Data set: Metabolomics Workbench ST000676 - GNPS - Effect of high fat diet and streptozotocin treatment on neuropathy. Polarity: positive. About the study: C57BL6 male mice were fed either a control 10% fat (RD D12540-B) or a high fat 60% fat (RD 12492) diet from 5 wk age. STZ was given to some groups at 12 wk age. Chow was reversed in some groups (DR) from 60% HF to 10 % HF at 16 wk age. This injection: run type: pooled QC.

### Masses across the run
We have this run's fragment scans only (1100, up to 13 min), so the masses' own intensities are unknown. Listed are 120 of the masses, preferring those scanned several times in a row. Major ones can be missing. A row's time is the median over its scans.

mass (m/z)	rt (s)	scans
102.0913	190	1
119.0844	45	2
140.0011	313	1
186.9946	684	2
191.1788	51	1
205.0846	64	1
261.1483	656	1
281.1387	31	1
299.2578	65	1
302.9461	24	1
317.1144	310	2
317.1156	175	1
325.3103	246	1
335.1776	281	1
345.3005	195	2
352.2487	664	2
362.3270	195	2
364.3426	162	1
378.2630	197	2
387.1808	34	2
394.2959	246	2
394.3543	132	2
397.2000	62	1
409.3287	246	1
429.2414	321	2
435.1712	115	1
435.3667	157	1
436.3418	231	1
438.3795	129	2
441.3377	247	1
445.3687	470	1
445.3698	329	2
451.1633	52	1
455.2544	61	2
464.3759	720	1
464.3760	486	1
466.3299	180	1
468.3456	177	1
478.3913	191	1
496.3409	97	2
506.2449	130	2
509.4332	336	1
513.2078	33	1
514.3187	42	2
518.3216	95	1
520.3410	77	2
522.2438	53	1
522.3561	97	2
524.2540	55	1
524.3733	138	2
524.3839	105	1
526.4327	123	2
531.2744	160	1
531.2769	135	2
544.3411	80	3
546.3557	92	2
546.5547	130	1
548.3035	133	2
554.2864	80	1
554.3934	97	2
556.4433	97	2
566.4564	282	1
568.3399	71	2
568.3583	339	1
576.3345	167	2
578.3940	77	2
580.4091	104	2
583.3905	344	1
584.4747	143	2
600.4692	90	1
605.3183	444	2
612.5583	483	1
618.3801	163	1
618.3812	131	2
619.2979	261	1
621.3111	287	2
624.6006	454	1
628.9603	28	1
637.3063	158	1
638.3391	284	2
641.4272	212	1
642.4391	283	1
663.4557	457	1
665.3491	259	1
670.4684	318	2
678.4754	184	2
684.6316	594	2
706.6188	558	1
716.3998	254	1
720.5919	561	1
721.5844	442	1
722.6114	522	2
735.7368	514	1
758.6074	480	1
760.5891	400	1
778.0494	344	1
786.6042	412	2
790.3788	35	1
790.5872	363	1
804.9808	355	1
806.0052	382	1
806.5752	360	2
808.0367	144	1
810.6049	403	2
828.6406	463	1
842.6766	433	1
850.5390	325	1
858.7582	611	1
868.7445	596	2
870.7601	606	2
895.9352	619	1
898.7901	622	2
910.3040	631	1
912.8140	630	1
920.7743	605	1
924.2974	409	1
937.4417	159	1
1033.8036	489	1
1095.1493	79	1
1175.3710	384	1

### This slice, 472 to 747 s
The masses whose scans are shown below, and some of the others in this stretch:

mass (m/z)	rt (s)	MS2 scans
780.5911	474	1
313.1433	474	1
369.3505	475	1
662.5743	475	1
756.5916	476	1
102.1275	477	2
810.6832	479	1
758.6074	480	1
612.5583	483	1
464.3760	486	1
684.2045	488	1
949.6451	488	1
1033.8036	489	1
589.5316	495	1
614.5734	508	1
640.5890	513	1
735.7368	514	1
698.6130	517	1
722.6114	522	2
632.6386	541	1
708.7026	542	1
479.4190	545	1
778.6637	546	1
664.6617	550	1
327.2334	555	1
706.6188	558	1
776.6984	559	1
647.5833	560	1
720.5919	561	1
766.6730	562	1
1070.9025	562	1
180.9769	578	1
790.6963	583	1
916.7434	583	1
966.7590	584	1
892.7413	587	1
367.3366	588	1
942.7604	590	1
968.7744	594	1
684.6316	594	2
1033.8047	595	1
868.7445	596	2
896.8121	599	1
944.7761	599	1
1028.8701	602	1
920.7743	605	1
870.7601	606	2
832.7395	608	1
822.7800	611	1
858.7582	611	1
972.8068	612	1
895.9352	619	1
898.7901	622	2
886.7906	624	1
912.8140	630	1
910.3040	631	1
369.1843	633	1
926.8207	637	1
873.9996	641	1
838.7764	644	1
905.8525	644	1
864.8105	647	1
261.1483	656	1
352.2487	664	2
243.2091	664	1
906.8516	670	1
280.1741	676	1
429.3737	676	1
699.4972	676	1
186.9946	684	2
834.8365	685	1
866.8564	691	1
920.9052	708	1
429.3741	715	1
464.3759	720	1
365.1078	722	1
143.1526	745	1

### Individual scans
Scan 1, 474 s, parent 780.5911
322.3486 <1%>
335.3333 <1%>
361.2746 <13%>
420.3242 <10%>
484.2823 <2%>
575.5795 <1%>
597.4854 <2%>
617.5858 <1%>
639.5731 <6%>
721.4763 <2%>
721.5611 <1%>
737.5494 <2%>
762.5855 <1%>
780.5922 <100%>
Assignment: C45H83NO7P+; most likely C45H82NO7P as [M+H]+. No structure assigned. Class: Glycerophospholipids.
Peak assignments: 780.5922 C45H83NO7P+ precursor | 737.5494 C43H78O7P+ (C2H5N lost) | 639.5731 C43H75O3+ | 617.5858 C41H77O3+ | 484.2823 C25H43NO6P+ | 361.2746 C23H37O3+

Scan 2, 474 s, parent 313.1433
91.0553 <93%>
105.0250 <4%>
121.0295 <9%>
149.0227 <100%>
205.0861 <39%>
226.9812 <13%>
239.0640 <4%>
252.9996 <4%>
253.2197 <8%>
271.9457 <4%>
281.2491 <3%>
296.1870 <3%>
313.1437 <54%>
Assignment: Likely Benzyl butyl phthalate, CCCCOC(=O)c1ccccc1C(=O)OCc1ccccc1 or a close isomer (C19H20O4, [M+H]+). A better scan would help confirm this.
Peak assignments: 313.1437 C19H21O4+ precursor | 205.0861 C12H13O3+ | 149.0227 C8H5O3+

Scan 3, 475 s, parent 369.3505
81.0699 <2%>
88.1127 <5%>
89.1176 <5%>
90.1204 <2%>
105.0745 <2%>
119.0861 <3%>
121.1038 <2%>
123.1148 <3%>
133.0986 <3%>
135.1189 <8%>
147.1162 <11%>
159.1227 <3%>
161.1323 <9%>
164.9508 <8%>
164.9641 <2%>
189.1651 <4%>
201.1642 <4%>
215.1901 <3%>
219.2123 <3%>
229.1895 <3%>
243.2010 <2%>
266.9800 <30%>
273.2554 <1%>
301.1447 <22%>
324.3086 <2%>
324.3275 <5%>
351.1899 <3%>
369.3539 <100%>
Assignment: Tentative composition C27H45+. May be an in-source fragment.

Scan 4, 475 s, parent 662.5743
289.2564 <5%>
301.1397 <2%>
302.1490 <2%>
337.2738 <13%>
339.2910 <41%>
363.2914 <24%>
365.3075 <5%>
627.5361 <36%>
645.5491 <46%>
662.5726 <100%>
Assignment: Composition C41H76NO5+; not identified further.
Peak assignments: 662.5726 C41H76NO5+ precursor | 627.5361 C41H71O4+ (H2O + NH3 lost) | 363.2914 C26H37N+• | 337.2738 C21H37O3+

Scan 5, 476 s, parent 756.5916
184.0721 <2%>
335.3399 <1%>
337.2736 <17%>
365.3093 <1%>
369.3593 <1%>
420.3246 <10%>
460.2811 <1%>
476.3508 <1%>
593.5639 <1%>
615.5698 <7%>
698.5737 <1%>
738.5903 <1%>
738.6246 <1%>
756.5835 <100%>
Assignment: Composition C43H83NO7P+; not identified further. Class: Glycerophospholipids.
Peak assignments: 756.5835 C43H83NO7P+ precursor | 615.5698 C41H75O3+ | 460.2811 C23H43NO6P+ | 420.3246 C22H47NO4P+ | 337.2736 C21H37O3+ | 184.0721 C5H15NO4P+

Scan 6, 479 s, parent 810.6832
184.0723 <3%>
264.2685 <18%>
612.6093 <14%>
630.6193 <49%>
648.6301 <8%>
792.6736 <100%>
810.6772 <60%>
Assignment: A weak lead: HexCer 42:2;O2, C48H91NO8, [M+H]+.
Peak assignments: 810.6772 C48H92NO8+ precursor | 792.6736 C48H90NO7+ (H2O lost) | 648.6301 C42H82NO3+ | 630.6193 C42H80NO2+ | 612.6093 C42H78NO+ | 264.2685 C18H34N+

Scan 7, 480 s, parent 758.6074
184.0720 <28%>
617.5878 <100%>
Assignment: Tentative composition C43H85NO7P+.
Peak assignments: 617.5878 C41H77O3+ | 184.0720 C5H15NO4P+

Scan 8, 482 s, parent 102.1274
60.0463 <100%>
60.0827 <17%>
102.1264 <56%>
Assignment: Tentative composition C6H16N+. Some main peaks are unassigned, so the spectrum may be mixed.

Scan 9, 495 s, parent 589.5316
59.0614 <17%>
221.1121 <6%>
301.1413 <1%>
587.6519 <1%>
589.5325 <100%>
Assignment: Composition C37H69N2O3+; not identified further. This ion alone may not settle the call.
Peak assignments: 589.5325 C37H69N2O3+ precursor | 59.0614 C2H7N2+

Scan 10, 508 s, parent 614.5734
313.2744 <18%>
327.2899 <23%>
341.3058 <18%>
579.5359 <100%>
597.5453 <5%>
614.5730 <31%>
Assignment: diacylglycerol; DG 34:0; C37H72O5; [M+NH4]+. Only the total of carbons and double bonds is known.
Peak assignments: 614.5730 C37H76NO5+ precursor | 597.5453 C37H73O5+ (NH3 lost) | 579.5359 C37H71O4+ (H2O + NH3 lost) | 341.3058 C21H41O3+ | 327.2899 C20H39O3+ | 313.2744 C19H37O3+

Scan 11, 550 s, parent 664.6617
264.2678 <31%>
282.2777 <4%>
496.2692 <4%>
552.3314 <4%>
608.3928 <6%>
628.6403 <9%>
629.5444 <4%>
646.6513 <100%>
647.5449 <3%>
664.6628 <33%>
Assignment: Cer 18:1;O2/25:0, C43H85NO3, [M+H]+; ceramide by its class-specific fragments. Double-bond positions are not determined.
Peak assignments: 664.6628 C43H86NO3+ precursor | 646.6513 C43H84NO2+ (H2O lost) | 628.6403 C43H82NO+ (2 H2O lost) | 282.2777 C18H36NO+ | 264.2678 C18H34N+

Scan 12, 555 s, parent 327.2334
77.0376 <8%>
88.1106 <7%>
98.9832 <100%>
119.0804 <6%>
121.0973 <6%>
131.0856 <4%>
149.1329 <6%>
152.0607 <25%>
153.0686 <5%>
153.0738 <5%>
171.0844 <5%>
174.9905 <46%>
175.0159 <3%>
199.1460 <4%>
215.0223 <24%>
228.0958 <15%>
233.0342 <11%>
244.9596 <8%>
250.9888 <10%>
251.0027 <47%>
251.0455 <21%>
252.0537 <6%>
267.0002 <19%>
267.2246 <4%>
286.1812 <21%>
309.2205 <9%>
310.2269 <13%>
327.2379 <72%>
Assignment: Tentative composition C22H31O2+. A better scan would help confirm this.

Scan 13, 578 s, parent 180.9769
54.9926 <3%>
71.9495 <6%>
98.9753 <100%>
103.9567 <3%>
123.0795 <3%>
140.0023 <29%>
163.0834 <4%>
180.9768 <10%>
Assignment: Reads as inorganic or metal-containing ion.

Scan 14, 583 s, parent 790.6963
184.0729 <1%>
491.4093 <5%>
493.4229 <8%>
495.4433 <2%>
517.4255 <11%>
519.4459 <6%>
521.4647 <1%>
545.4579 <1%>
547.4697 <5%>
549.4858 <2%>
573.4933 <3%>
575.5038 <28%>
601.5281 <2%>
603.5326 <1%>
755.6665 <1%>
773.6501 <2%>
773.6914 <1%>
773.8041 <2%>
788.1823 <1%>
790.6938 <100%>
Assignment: Composition C49H92NO6+; not identified further. Class: Glycerolipids.
Peak assignments: 790.6938 C49H92NO6+ precursor | 603.5326 C39H71O4+ | 575.5038 C37H67O4+ | 549.4858 C35H65O4+ | 547.4697 C35H63O4+ | 545.4579 C35H61O4+ | 517.4255 C33H57O4+ | 495.4433 C31H59O4+ | 493.4229 C31H57O4+ | 491.4093 C31H55O4+

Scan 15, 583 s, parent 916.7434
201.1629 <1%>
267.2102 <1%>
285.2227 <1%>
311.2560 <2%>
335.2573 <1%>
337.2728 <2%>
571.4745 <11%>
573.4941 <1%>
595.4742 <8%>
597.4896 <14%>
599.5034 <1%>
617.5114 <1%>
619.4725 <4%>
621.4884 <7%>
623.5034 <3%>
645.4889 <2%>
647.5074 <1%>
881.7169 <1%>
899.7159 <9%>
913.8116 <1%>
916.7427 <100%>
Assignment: Composition C59H98NO6+; not identified further.
Peak assignments: 916.7427 C59H98NO6+ precursor | 899.7159 C59H95O6+ (NH3 lost) | 647.5074 C39H69NO6+• | 645.4889 C43H65O4+ | 623.5034 C41H67O4+ | 621.4884 C41H65O4+ | 619.4725 C41H63O4+ | 617.5114 C39H69O5+ | 599.5034 C39H67O4+ | 337.2728 C21H37O3+ | 335.2573 C21H35O3+ | 311.2560 C19H35O3+ | 285.2227 C20H29O+ | 267.2102 C20H27+ | 201.1629 C15H21+

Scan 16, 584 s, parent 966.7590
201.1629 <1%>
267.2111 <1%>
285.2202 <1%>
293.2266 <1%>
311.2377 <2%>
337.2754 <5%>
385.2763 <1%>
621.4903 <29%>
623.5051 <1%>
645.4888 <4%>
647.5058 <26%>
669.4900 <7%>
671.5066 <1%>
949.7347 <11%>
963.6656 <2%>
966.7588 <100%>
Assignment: Composition C63H100NO6+; not identified further.
Peak assignments: 966.7588 C63H100NO6+ precursor | 669.4900 C45H65O4+ | 311.2377 C22H31O+ | 285.2202 C20H29O+ | 267.2111 C20H27+ | 201.1629 C15H21+

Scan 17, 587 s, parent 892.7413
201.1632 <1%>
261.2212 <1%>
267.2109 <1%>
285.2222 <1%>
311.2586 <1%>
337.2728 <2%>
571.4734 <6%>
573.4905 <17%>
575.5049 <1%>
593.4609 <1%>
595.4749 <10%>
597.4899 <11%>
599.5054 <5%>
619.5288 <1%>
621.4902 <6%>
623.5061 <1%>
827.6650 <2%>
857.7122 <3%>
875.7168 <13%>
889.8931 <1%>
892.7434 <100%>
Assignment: Composition C57H98NO6+; not identified further.
Peak assignments: 892.7434 C57H98NO6+ precursor | 875.7168 C57H95O6+ (NH3 lost) | 623.5061 C41H67O4+ | 621.4902 C41H65O4+ | 597.4899 C39H65O4+ | 595.4749 C39H63O4+ | 337.2728 C21H37O3+ | 311.2586 C19H35O3+ | 285.2222 C20H29O+ | 267.2109 C20H27+

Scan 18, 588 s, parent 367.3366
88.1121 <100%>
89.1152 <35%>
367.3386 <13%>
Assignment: Tentative composition C27H43+. May be an in-source fragment. Some main peaks are unassigned, so the spectrum may be mixed.

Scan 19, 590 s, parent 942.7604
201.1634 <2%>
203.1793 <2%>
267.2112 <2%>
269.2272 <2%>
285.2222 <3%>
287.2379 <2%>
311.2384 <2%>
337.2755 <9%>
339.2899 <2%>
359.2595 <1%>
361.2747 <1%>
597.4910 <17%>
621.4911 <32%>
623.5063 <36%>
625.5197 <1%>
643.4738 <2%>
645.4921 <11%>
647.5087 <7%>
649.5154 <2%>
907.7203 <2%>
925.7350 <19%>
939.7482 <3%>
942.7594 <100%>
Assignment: Composition C61H100NO6+; not identified further. Class: Glycerolipids.
Peak assignments: 942.7594 C61H100NO6+ precursor | 907.7203 C61H95O5+ (H2O + NH3 lost) | 647.5087 C39H69NO6+• | 645.4921 C39H67NO6+• | 643.4738 C43H63O4+ | 625.5197 C41H69O4+ | 339.2899 C21H39O3+ | 311.2384 C22H31O+ | 287.2379 C20H31O+ | 285.2222 C20H29O+ | 269.2272 C20H29+ | 267.2112 C20H27+ | 203.1793 C15H23+ | 201.1634 C15H21+

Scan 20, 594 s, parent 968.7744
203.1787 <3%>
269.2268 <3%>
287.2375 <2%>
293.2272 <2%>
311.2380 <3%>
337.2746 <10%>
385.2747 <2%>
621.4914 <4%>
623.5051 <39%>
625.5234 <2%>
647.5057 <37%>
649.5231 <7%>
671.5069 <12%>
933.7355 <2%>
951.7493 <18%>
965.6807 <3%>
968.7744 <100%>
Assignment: Composition C63H102NO6+; not identified further.
Peak assignments: 968.7744 C63H102NO6+ precursor | 933.7355 C63H97O5+ (H2O + NH3 lost) | 671.5069 C45H67O4+ | 385.2747 C25H37O3+ | 337.2746 C21H37O3+ | 311.2380 C22H31O+ | 293.2272 C22H29+ | 287.2375 C20H31O+ | 269.2268 C20H29+ | 203.1787 C15H23+

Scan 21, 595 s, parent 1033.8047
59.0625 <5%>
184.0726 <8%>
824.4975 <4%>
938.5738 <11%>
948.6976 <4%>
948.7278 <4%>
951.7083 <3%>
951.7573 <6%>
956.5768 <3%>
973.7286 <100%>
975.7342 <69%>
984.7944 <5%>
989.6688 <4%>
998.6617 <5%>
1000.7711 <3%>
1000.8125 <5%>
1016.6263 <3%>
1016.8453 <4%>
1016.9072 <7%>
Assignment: Composition C67H105N2O6+; not identified further. This ion alone may not settle the call.
Peak assignments: 975.7342 C65H99O6+ (C2H6N2 lost) | 973.7286 C65H97O6+ (C2H8N2 lost) | 948.6976 C62H94NO6+ (C5H11N lost)

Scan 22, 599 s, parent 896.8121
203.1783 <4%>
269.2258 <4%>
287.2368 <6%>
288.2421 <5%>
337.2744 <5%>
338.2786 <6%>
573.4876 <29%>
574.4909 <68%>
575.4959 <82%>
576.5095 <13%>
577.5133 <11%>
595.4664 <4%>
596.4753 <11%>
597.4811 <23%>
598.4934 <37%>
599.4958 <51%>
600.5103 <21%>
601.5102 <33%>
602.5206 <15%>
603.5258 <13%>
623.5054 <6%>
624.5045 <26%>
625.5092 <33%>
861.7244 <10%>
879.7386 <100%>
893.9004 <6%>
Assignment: Tentative composition C58H106NO5+. This ion alone may not settle the call.

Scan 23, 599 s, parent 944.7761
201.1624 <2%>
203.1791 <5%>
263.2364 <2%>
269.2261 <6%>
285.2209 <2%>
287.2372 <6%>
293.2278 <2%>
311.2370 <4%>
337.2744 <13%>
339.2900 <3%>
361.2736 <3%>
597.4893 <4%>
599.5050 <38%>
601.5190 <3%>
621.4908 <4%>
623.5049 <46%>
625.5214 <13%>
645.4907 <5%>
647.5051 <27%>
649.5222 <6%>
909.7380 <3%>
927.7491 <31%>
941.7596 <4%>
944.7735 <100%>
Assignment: Composition C61H102NO6+; not identified further.
Peak assignments: 944.7735 C61H102NO6+ precursor | 909.7380 C61H97O5+ (H2O + NH3 lost) | 649.5222 C43H69O4+ | 647.5051 C43H67O4+ | 645.4907 C43H65O4+ | 621.4908 C41H65O4+ | 601.5190 C39H69O4+ | 361.2736 C23H37O3+ | 339.2900 C21H39O3+ | 337.2744 C21H37O3+ | 311.2370 C22H31O+ | 293.2278 C22H29+ | 287.2372 C20H31O+ | 269.2261 C20H29+ | 203.1791 C15H23+

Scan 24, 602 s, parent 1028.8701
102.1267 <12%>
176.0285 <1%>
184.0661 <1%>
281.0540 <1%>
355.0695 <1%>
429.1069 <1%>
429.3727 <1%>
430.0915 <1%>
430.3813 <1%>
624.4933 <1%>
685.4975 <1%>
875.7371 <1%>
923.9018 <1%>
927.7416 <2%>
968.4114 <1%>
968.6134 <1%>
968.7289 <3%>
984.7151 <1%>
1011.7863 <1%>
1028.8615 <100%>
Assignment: Tentative composition C67H114NO6+.
Peak assignments: 1028.8615 C67H114NO6+ precursor | 927.7416 C61H99O6+ | 624.4933 C40H66NO4+ | 430.3813 C29H50O2+• | 429.3727 C29H49O2+

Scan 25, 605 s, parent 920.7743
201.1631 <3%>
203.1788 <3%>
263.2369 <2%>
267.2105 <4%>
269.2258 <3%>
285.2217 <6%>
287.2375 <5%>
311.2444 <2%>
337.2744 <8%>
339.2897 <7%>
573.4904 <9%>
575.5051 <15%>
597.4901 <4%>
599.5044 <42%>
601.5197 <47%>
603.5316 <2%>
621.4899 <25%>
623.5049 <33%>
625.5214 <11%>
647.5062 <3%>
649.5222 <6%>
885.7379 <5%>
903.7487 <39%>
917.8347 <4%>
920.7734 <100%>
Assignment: Composition C59H102NO6+; not identified further. Class: Glycerolipids.
Peak assignments: 920.7734 C59H102NO6+ precursor | 649.5222 C43H69O4+ | 647.5062 C43H67O4+ | 625.5214 C41H69O4+ | 623.5049 C41H67O4+ | 621.4899 C41H65O4+ | 601.5197 C39H69O4+ | 597.4901 C39H65O4+ | 339.2897 C21H39O3+ | 337.2744 C21H37O3+ | 287.2375 C20H31O+ | 285.2217 C20H29O+ | 269.2258 C20H29+ | 267.2105 C20H27+ | 263.2369 C18H31O+ | 203.1788 C15H23+ | 201.1631 C15H21+

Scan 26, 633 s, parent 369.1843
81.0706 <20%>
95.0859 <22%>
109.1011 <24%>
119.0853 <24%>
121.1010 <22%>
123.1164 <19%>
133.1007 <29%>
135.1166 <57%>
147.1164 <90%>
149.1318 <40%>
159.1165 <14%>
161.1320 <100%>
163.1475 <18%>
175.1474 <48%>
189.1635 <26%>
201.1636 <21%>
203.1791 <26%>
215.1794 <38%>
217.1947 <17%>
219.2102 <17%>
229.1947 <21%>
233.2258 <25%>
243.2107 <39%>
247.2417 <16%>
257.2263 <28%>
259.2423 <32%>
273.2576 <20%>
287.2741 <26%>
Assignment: Small ions: 163.1475 C12H19+, 161.1320 C12H17+, 159.1165 C12H15+, 149.1318 C11H17+, 147.1164 C11H15+, 135.1166 C10H15+, 133.1007 C10H13+, 123.1164 C9H15+, 121.1010 C9H13+, 119.0853 C9H11+, 109.1011 C8H13+, 95.0859 C7H11+, 81.0706 C6H9+. Formula candidates: C19H30O5P+ 0.41.

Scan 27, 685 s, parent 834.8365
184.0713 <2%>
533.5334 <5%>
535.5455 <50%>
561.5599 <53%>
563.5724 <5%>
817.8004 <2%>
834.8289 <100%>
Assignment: Tentative composition C54H108NO4+.
Peak assignments: 834.8289 C54H108NO4+ precursor | 817.8004 C54H105O4+ (NH3 lost) | 563.5724 C38H75O2+ | 561.5599 C38H73O2+ | 535.5455 C36H71O2+

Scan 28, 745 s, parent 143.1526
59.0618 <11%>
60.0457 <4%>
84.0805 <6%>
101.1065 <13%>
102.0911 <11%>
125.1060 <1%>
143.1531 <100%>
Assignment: Small ions: 101.1065 C5H13N2+, 84.0805 C5H10N+. Often a marker: 84.0805 (lysine or pipecolate immonium); isomers are possible.

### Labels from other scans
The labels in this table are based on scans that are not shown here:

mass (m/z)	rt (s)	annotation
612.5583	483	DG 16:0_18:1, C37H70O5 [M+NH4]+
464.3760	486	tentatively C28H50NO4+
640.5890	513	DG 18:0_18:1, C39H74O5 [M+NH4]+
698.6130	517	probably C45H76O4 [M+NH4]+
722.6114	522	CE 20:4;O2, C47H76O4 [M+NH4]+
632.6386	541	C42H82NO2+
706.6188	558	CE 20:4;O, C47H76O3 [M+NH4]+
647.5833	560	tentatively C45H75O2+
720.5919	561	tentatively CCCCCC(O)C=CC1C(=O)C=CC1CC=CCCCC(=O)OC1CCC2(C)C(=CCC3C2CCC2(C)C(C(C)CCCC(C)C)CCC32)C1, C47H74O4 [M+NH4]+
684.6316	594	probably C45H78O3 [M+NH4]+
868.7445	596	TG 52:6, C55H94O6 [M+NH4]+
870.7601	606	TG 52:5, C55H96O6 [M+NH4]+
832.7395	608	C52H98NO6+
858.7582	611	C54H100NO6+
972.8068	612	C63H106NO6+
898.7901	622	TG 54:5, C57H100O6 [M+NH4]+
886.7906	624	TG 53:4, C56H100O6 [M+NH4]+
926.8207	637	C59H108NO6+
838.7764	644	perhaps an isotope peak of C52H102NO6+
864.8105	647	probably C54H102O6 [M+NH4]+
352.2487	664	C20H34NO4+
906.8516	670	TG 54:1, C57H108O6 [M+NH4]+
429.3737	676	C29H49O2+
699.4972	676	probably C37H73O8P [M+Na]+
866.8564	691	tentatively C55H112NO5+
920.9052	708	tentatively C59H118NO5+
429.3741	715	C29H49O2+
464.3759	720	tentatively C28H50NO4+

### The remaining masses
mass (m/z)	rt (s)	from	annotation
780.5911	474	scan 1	probably C45H82NO7P [M+H]+
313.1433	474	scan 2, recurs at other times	likely Benzyl butyl phthalate or an isomer, C19H20O4 [M+H]+, usually a lab contaminant (perhaps background, or a peak's tail)
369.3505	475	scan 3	tentatively C27H45+
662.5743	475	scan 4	C41H76NO5+
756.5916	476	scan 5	C43H83NO7P+
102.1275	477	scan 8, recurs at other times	tentatively C6H16N+ (the spectrum may be mixed) (perhaps background, or a peak's tail)
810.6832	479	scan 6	tentatively HexCer 42:2;O2, C48H91NO8 [M+H]+
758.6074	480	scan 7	tentatively C43H85NO7P+
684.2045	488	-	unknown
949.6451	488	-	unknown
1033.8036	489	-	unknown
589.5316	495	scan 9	probably C37H69N2O3+
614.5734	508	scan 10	DG 34:0, C37H72O5 [M+NH4]+
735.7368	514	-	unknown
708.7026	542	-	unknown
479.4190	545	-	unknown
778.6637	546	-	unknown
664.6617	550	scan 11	Cer 18:1;O2/25:0, C43H85NO3 [M+H]+
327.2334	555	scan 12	tentatively C22H31O2+
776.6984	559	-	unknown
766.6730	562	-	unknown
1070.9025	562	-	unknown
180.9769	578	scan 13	probably an inorganic or metal-containing ion
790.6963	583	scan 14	C49H92NO6+
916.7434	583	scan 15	C59H98NO6+
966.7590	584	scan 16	C63H100NO6+
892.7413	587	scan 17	C57H98NO6+
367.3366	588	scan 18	tentatively C27H43+ (the spectrum may be mixed)
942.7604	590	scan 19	C61H100NO6+
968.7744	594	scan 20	C63H102NO6+
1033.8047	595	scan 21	probably C67H105N2O6+
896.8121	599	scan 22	tentatively C58H106NO5+
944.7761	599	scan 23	C61H102NO6+
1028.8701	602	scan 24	tentatively C67H114NO6+
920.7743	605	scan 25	C59H102NO6+
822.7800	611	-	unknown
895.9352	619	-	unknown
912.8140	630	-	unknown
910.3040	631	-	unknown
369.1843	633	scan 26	unknown
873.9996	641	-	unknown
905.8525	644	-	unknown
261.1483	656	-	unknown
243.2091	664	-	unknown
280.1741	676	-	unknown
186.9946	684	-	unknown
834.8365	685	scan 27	tentatively C54H108NO4+
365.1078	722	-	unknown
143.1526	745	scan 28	unknown